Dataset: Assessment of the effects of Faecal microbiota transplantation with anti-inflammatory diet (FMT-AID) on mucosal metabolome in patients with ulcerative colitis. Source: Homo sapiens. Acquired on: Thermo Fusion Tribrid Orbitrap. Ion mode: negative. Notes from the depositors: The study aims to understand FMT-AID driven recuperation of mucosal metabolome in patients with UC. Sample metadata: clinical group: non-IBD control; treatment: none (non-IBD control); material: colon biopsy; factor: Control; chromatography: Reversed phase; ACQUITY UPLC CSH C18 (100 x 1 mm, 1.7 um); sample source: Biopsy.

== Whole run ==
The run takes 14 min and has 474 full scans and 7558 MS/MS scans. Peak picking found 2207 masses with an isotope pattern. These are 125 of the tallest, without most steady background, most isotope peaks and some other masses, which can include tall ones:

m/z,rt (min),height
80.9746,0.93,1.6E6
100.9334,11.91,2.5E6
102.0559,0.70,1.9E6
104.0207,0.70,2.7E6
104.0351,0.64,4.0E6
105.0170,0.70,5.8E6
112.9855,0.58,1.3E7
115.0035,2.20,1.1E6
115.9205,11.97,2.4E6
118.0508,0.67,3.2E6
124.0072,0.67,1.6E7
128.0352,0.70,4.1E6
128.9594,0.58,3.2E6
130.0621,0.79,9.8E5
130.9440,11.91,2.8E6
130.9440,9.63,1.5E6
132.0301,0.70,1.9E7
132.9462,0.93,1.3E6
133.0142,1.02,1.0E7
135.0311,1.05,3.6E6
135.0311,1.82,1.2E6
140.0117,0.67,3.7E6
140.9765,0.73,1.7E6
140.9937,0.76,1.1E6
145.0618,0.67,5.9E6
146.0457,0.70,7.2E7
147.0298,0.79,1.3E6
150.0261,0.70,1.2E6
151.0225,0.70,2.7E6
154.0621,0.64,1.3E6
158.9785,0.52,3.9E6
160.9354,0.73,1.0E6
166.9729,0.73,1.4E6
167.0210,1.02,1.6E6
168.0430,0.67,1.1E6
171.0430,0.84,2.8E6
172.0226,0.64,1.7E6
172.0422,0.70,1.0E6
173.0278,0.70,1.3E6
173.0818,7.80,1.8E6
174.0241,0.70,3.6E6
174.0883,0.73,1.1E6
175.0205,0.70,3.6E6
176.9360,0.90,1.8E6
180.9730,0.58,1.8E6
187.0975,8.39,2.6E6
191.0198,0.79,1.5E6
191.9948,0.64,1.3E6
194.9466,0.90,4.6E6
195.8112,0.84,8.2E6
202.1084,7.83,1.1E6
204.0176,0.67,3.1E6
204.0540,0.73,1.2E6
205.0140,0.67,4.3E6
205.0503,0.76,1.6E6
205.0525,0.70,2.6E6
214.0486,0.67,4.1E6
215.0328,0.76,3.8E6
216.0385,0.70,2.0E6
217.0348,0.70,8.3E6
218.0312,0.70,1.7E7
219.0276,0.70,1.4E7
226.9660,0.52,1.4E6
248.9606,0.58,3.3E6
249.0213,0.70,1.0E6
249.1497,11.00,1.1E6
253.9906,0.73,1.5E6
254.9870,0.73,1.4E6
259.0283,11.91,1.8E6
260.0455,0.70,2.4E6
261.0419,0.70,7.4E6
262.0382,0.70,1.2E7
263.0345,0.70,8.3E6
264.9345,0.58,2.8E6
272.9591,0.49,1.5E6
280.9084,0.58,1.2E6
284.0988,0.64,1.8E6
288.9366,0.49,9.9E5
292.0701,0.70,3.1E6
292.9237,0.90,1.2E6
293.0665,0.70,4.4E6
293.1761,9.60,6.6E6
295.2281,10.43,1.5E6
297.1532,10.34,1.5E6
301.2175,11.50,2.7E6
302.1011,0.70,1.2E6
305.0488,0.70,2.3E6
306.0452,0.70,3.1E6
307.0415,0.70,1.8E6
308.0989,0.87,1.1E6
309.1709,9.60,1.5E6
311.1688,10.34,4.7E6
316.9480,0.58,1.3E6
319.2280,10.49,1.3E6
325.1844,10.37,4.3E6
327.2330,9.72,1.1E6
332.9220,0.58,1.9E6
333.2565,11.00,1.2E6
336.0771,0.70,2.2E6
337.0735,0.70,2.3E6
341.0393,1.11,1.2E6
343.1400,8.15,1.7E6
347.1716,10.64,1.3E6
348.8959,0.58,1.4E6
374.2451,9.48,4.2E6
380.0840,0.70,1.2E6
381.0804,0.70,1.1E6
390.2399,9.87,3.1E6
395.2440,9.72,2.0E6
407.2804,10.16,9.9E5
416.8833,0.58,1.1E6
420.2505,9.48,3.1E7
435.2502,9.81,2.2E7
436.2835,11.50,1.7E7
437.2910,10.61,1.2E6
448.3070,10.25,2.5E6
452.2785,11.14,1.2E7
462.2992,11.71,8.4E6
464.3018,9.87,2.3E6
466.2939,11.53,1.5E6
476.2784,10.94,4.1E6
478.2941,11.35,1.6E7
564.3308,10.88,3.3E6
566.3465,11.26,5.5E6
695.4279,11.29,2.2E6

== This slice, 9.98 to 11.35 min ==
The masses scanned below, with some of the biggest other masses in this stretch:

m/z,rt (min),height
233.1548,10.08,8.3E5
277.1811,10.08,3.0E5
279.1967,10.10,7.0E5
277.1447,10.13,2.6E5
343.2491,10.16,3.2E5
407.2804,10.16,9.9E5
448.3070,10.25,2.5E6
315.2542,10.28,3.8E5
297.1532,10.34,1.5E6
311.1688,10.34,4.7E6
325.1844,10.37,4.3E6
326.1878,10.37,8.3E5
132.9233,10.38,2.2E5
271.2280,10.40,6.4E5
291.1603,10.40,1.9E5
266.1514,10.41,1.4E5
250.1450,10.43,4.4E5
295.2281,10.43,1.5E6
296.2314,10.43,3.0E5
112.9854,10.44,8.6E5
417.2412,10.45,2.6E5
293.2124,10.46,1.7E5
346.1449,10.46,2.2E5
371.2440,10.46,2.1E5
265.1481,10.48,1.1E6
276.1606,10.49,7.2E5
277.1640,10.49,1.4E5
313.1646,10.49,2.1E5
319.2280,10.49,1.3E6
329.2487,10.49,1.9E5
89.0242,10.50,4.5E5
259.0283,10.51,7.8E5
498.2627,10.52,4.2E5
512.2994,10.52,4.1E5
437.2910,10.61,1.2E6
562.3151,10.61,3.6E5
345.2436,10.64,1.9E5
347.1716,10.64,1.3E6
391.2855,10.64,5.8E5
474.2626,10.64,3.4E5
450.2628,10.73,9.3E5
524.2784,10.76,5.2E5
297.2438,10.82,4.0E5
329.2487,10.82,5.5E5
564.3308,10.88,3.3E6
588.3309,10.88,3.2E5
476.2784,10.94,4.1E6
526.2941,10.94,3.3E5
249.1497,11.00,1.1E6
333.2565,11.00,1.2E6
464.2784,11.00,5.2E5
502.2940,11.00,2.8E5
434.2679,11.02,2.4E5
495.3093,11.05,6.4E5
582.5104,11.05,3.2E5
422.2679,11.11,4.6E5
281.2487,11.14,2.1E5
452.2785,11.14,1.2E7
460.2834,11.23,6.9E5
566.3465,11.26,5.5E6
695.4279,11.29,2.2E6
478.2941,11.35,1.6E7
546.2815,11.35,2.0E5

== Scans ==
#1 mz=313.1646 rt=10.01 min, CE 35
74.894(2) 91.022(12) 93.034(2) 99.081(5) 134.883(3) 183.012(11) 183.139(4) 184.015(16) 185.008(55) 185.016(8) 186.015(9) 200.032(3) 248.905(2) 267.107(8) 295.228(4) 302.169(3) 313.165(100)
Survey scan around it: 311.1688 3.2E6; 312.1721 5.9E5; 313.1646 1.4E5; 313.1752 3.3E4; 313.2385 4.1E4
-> Ion formula probably C17H27O3S-. The selected precursor is its M+2 isotope peak.

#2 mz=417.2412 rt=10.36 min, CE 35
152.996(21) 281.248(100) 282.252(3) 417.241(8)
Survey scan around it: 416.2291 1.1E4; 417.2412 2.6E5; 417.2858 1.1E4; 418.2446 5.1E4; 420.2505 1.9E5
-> Assigned ions: 281.248 C18H33O2-, 152.996 C3H6O5P-. [M-H]- of C21H39O6P; a weak lead is CPA(18:1(9Z)/0:0), CCCCCCCCC=CCCCCCCCC(=O)OCC1COP(=O)(O)O1 or something close to it. Class: Glycerophospholipids.

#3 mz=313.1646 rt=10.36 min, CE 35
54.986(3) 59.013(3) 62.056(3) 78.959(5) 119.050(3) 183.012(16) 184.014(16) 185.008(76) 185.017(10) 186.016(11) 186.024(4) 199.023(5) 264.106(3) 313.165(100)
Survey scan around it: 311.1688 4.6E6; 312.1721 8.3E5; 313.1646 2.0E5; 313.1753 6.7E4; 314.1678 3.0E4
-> Ion formula probably C17H27O3S-. The selected precursor is its M+2 isotope peak.

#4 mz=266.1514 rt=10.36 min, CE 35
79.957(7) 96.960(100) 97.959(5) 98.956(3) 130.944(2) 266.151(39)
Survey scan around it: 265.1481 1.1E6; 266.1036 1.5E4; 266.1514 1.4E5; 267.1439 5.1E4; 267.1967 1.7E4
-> [M-H]- of C12H26O4S; probably Dodecyl sulfate, CCCCCCCCCCCCOS(=O)(=O)O or a near isomer. Class: Organic sulfuric acids and derivatives. The selected precursor is its M+1 isotope peak.

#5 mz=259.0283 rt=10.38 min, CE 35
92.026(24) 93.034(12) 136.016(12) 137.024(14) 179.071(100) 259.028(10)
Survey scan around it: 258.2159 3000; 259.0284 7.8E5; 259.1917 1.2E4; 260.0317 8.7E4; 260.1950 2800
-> Peaks explained: 179.071 C10H11O3-, 137.024 C7H5O3-, 93.034 C6H5O-. [M-H]- of C10H12O6S, probably propyl 4-hydroxybenzoate sulfate, CCCOC(=O)c1ccc(OS(=O)(=O)O)cc1. Class: Benzene and substituted derivatives.
Structure candidates for C10H12O6S [M-H]-, most likely first: 76% propyl 4-hydroxybenzoate sulfate, CCCOC(=O)c1ccc(OS(=O)(=O)O)cc1; 24% none of these

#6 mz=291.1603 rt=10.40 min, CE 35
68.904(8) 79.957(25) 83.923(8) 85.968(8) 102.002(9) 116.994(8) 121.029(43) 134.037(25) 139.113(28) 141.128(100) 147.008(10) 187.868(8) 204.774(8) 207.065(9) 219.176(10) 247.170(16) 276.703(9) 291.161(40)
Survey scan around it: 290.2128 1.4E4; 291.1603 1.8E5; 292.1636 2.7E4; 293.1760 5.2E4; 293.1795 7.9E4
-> Assigned ions: 141.128 C9H17O-, 121.029 C7H5O2-. [M-H]- of C17H24O4; a weak lead is 2-nonoxycarbonylbenzoic acid, CCCCCCCCCOC(=O)c1ccccc1C(=O)O or something close to it.
Structure candidates for C17H24O4 [M-H]-, most likely first: 27% 2-nonoxycarbonylbenzoic acid, CCCCCCCCCOC(=O)c1ccccc1C(=O)O; 20% monoisononyl phthalate, CC(C)CCCCCCOC(=O)c1ccccc1C(=O)O; 53% none of these

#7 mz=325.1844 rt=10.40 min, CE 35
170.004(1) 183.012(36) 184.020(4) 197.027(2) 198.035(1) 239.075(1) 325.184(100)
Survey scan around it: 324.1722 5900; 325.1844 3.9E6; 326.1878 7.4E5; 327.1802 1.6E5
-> Fragment formulas: 197.027 C9H9O3S-, 183.012 C8H7O3S-. [M-H]- of C18H30O3S; a weak lead is 4-dodecan-6-ylbenzenesulfonic acid, CCCCCCC(CCCCC)c1ccc(S(=O)(=O)O)cc1 or something close to it. Class: Benzene and substituted derivatives.

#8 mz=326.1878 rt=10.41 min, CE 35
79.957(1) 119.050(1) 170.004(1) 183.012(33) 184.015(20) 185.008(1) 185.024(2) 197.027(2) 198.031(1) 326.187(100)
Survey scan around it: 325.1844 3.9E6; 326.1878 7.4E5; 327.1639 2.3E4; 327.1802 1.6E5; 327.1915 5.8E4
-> C18H29O3S-; most likely C18H30O3S as [M-H]-. No structure assigned. Class: Benzene and substituted derivatives. The selected precursor is its M+1 isotope peak.

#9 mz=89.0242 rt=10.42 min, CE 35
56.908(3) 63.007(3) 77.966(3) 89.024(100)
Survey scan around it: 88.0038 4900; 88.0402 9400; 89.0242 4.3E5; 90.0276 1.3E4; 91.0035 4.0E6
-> Ion formula probably C3H5O3-. This scan alone may not settle the call.

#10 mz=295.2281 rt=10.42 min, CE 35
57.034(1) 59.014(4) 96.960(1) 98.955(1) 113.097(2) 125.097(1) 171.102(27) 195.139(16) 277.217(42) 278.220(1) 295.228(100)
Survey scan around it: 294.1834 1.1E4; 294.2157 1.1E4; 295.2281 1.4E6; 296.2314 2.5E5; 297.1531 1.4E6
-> Assigned product ions: 277.217 C18H29O2-, 171.102 C9H15O3-. Tentatively the lipid FA 18:2;O (C18H32O3, [M-H]-).

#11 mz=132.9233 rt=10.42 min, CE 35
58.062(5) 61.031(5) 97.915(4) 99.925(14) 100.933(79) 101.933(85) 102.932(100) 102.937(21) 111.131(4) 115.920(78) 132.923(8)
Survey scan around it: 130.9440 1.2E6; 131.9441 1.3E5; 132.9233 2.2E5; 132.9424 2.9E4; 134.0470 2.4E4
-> Reads as inorganic or metal-containing ion.

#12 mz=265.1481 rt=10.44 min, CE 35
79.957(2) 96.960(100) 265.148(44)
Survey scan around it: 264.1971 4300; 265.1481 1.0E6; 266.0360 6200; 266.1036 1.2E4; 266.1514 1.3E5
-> [M-H]- of C12H26O4S; probably Dodecyl sulfate, CCCCCCCCCCCCOS(=O)(=O)O or a near isomer. Class: Organic sulfuric acids and derivatives.

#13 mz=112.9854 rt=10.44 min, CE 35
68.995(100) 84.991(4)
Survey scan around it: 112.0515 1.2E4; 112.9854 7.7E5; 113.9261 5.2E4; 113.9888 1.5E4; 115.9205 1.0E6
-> [M-H]- of C2HF3O2; best candidate, uncertain: Trifluoroacetic acid, O=C(O)C(F)(F)F.
Structure candidates for C2HF3O2 [M-H]-, most likely first: 54% Trifluoroacetic acid, O=C(O)C(F)(F)F; 46% none of these

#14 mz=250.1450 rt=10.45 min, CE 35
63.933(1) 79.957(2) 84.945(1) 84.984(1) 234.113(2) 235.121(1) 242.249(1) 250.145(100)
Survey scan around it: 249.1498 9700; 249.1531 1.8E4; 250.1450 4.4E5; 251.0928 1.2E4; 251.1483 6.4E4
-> Ion formula probably C14H20NO3-. This scan alone may not settle the call.

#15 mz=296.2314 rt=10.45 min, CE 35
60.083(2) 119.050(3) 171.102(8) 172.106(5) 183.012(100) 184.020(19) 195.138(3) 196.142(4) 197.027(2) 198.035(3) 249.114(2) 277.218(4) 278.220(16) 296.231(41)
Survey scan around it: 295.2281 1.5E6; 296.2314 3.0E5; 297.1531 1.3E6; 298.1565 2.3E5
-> Ion formula probably C18H31O3-. The selected precursor is its M+1 isotope peak.

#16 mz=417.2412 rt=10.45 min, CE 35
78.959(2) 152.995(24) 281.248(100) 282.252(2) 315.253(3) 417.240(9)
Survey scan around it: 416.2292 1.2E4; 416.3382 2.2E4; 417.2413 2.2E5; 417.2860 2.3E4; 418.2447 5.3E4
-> Fragments: 281.248 C18H33O2-, 152.995 C3H6O5P-. [M-H]- of C21H39O6P; a weak lead is CPA(18:1(9Z)/0:0), CCCCCCCCC=CCCCCCCCC(=O)OCC1COP(=O)(O)O1 or something close to it. Class: Glycerophospholipids.

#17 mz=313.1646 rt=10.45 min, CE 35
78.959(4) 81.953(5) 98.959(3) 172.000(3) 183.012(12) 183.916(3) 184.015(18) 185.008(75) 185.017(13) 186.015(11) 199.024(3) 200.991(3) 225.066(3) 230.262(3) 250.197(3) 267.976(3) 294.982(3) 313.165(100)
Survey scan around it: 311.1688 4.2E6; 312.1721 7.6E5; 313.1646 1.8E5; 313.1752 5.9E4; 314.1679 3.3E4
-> Ion formula probably C17H27O3S-. The selected precursor is its M+2 isotope peak.

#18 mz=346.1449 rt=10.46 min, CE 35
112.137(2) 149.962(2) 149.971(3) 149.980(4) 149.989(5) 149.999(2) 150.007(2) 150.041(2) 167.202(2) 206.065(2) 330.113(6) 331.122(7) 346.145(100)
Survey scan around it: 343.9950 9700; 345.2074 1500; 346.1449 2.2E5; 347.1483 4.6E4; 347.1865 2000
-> Ion formula probably C22H20NO3-.

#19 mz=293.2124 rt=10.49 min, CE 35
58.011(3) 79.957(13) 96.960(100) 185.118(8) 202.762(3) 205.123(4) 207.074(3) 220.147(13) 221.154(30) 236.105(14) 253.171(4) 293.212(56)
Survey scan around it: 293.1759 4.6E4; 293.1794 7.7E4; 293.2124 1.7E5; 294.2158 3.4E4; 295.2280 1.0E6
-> The ion is C18H29O3-. This scan alone may not settle the call.

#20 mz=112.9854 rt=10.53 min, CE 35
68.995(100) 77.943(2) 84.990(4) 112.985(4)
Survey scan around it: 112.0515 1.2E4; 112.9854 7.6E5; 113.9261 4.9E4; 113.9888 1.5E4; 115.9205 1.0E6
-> Ion formula probably C2F3O2-.
Structure candidates for C2HF3O2 [M-H]-, most likely first: 49% Trifluoroacetic acid, O=C(O)C(F)(F)F; 51% none of these

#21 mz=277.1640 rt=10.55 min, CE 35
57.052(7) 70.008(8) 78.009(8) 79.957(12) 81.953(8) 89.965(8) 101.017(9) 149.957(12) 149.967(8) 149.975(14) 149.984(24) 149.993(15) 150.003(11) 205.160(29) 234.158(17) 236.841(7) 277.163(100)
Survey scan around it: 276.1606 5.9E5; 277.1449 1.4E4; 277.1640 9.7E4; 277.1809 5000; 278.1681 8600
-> The ion is C16H22NO3-. The selected precursor is its M+1 isotope peak.

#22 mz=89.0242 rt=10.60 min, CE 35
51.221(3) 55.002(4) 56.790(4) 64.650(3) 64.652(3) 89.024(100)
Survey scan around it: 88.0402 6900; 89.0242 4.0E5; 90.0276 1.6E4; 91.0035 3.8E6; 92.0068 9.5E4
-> Ion formula probably C3H5O3-. This scan alone may not settle the call.

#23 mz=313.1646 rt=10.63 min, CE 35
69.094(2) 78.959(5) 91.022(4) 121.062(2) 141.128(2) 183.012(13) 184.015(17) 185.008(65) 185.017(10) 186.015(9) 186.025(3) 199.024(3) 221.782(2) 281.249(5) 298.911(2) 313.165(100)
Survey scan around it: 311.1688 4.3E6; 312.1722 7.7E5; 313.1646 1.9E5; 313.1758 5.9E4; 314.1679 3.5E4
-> Ion formula probably C17H27O3S-. The selected precursor is its M+2 isotope peak.

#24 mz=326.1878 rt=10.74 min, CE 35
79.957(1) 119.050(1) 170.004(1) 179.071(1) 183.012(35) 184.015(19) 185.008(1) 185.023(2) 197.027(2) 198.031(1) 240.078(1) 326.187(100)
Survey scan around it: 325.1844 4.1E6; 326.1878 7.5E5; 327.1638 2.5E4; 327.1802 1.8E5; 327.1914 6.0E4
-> C18H29O3S-; most likely C18H30O3S as [M-H]-. No structure assigned. The selected precursor is its M+1 isotope peak.

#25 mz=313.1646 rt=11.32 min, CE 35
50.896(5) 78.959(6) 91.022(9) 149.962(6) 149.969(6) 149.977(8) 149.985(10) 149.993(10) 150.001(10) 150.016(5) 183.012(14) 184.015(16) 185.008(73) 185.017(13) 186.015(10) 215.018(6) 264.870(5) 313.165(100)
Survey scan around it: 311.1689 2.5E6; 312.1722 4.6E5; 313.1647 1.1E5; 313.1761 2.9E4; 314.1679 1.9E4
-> Ion formula probably C17H27O3S-. The selected precursor is its M+2 isotope peak.

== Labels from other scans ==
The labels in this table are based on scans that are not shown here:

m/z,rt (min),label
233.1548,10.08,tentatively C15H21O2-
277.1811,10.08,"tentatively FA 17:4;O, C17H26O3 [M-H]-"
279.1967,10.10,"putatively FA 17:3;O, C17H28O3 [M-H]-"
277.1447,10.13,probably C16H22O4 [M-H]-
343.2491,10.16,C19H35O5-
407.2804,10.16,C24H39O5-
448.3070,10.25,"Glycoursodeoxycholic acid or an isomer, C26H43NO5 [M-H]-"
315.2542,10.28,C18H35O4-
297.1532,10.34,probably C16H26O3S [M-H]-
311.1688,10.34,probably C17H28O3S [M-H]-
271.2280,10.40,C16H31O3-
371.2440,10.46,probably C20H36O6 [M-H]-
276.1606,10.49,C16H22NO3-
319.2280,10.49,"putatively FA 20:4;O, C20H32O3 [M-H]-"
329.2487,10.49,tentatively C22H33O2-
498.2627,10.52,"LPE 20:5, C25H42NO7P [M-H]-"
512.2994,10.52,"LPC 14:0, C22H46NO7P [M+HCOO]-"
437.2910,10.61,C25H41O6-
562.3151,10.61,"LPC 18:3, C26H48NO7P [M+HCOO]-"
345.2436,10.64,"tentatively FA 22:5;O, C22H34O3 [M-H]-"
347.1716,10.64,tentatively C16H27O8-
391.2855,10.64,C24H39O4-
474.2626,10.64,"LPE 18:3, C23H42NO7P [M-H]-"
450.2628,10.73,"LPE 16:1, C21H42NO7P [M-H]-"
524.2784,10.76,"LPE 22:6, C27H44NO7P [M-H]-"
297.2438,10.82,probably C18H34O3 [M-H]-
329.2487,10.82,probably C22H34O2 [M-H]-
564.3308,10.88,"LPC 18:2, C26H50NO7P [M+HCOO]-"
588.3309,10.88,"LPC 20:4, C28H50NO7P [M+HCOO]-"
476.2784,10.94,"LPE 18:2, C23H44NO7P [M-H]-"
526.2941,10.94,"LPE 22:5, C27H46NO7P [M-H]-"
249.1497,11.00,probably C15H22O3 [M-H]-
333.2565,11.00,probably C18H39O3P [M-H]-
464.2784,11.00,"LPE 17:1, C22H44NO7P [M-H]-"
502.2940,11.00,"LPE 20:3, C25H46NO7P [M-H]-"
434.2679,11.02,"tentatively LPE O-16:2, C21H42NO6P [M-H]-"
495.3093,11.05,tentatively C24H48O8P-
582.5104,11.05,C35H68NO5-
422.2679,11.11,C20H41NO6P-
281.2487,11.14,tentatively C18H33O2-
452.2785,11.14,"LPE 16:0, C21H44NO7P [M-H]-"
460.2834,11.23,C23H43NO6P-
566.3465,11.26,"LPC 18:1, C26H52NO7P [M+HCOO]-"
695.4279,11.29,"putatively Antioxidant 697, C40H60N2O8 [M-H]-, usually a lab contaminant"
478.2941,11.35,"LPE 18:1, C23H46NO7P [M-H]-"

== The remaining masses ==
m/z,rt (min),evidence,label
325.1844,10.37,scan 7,"tentatively 4-dodecan-6-ylbenzenesulfonic acid or an isomer, C18H30O3S [M-H]-, usually a lab contaminant"
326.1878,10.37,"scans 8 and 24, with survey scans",probably an isotope peak of 325.1844
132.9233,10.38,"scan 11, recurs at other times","probably an inorganic or metal-containing ion (perhaps background, or a peak's tail)"
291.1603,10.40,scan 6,"tentatively 2-nonoxycarbonylbenzoic acid or an isomer, C17H24O4 [M-H]-, usually a lab contaminant"
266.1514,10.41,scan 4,perhaps an isotope peak of C12H25O4S-
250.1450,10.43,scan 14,tentatively C14H20NO3-
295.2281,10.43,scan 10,"tentatively FA 18:2;O, C18H32O3 [M-H]-"
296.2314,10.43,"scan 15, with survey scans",probably an isotope peak of 295.2281
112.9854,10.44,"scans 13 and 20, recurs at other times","tentatively Trifluoroacetic acid, C2HF3O2 [M-H]-, usually a lab contaminant (perhaps background, or a peak's tail)"
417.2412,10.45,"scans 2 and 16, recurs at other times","tentatively CPA(18:1(9Z)/0:0) or an isomer, C21H39O6P [M-H]- (perhaps background, or a peak's tail)"
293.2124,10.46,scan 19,probably C18H29O3-
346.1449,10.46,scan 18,tentatively C22H20NO3-
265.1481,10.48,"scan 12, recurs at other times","likely Dodecyl sulfate or an isomer, C12H26O4S [M-H]-, usually a lab contaminant (perhaps background, or a peak's tail)"
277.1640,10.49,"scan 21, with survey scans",probably an isotope peak of 276.1606
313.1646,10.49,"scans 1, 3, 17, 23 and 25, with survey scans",probably an isotope peak of 311.1688
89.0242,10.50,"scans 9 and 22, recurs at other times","tentatively C3H5O3- (perhaps background, or a peak's tail)"
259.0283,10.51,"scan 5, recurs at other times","likely propyl 4-hydroxybenzoate sulfate, C10H12O6S [M-H]- (perhaps background, or a peak's tail)"
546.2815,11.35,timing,probably [M-H+HCOONa]- of the molecule that gives 478.2941 (LPE 18:1)

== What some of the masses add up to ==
- At 11.35 min, 2 masses probably come from one molecule, LPE 18:1 (C23H46NO7P): 478.2941 [M-H]- and 546.2815 [M-H+HCOONa]-.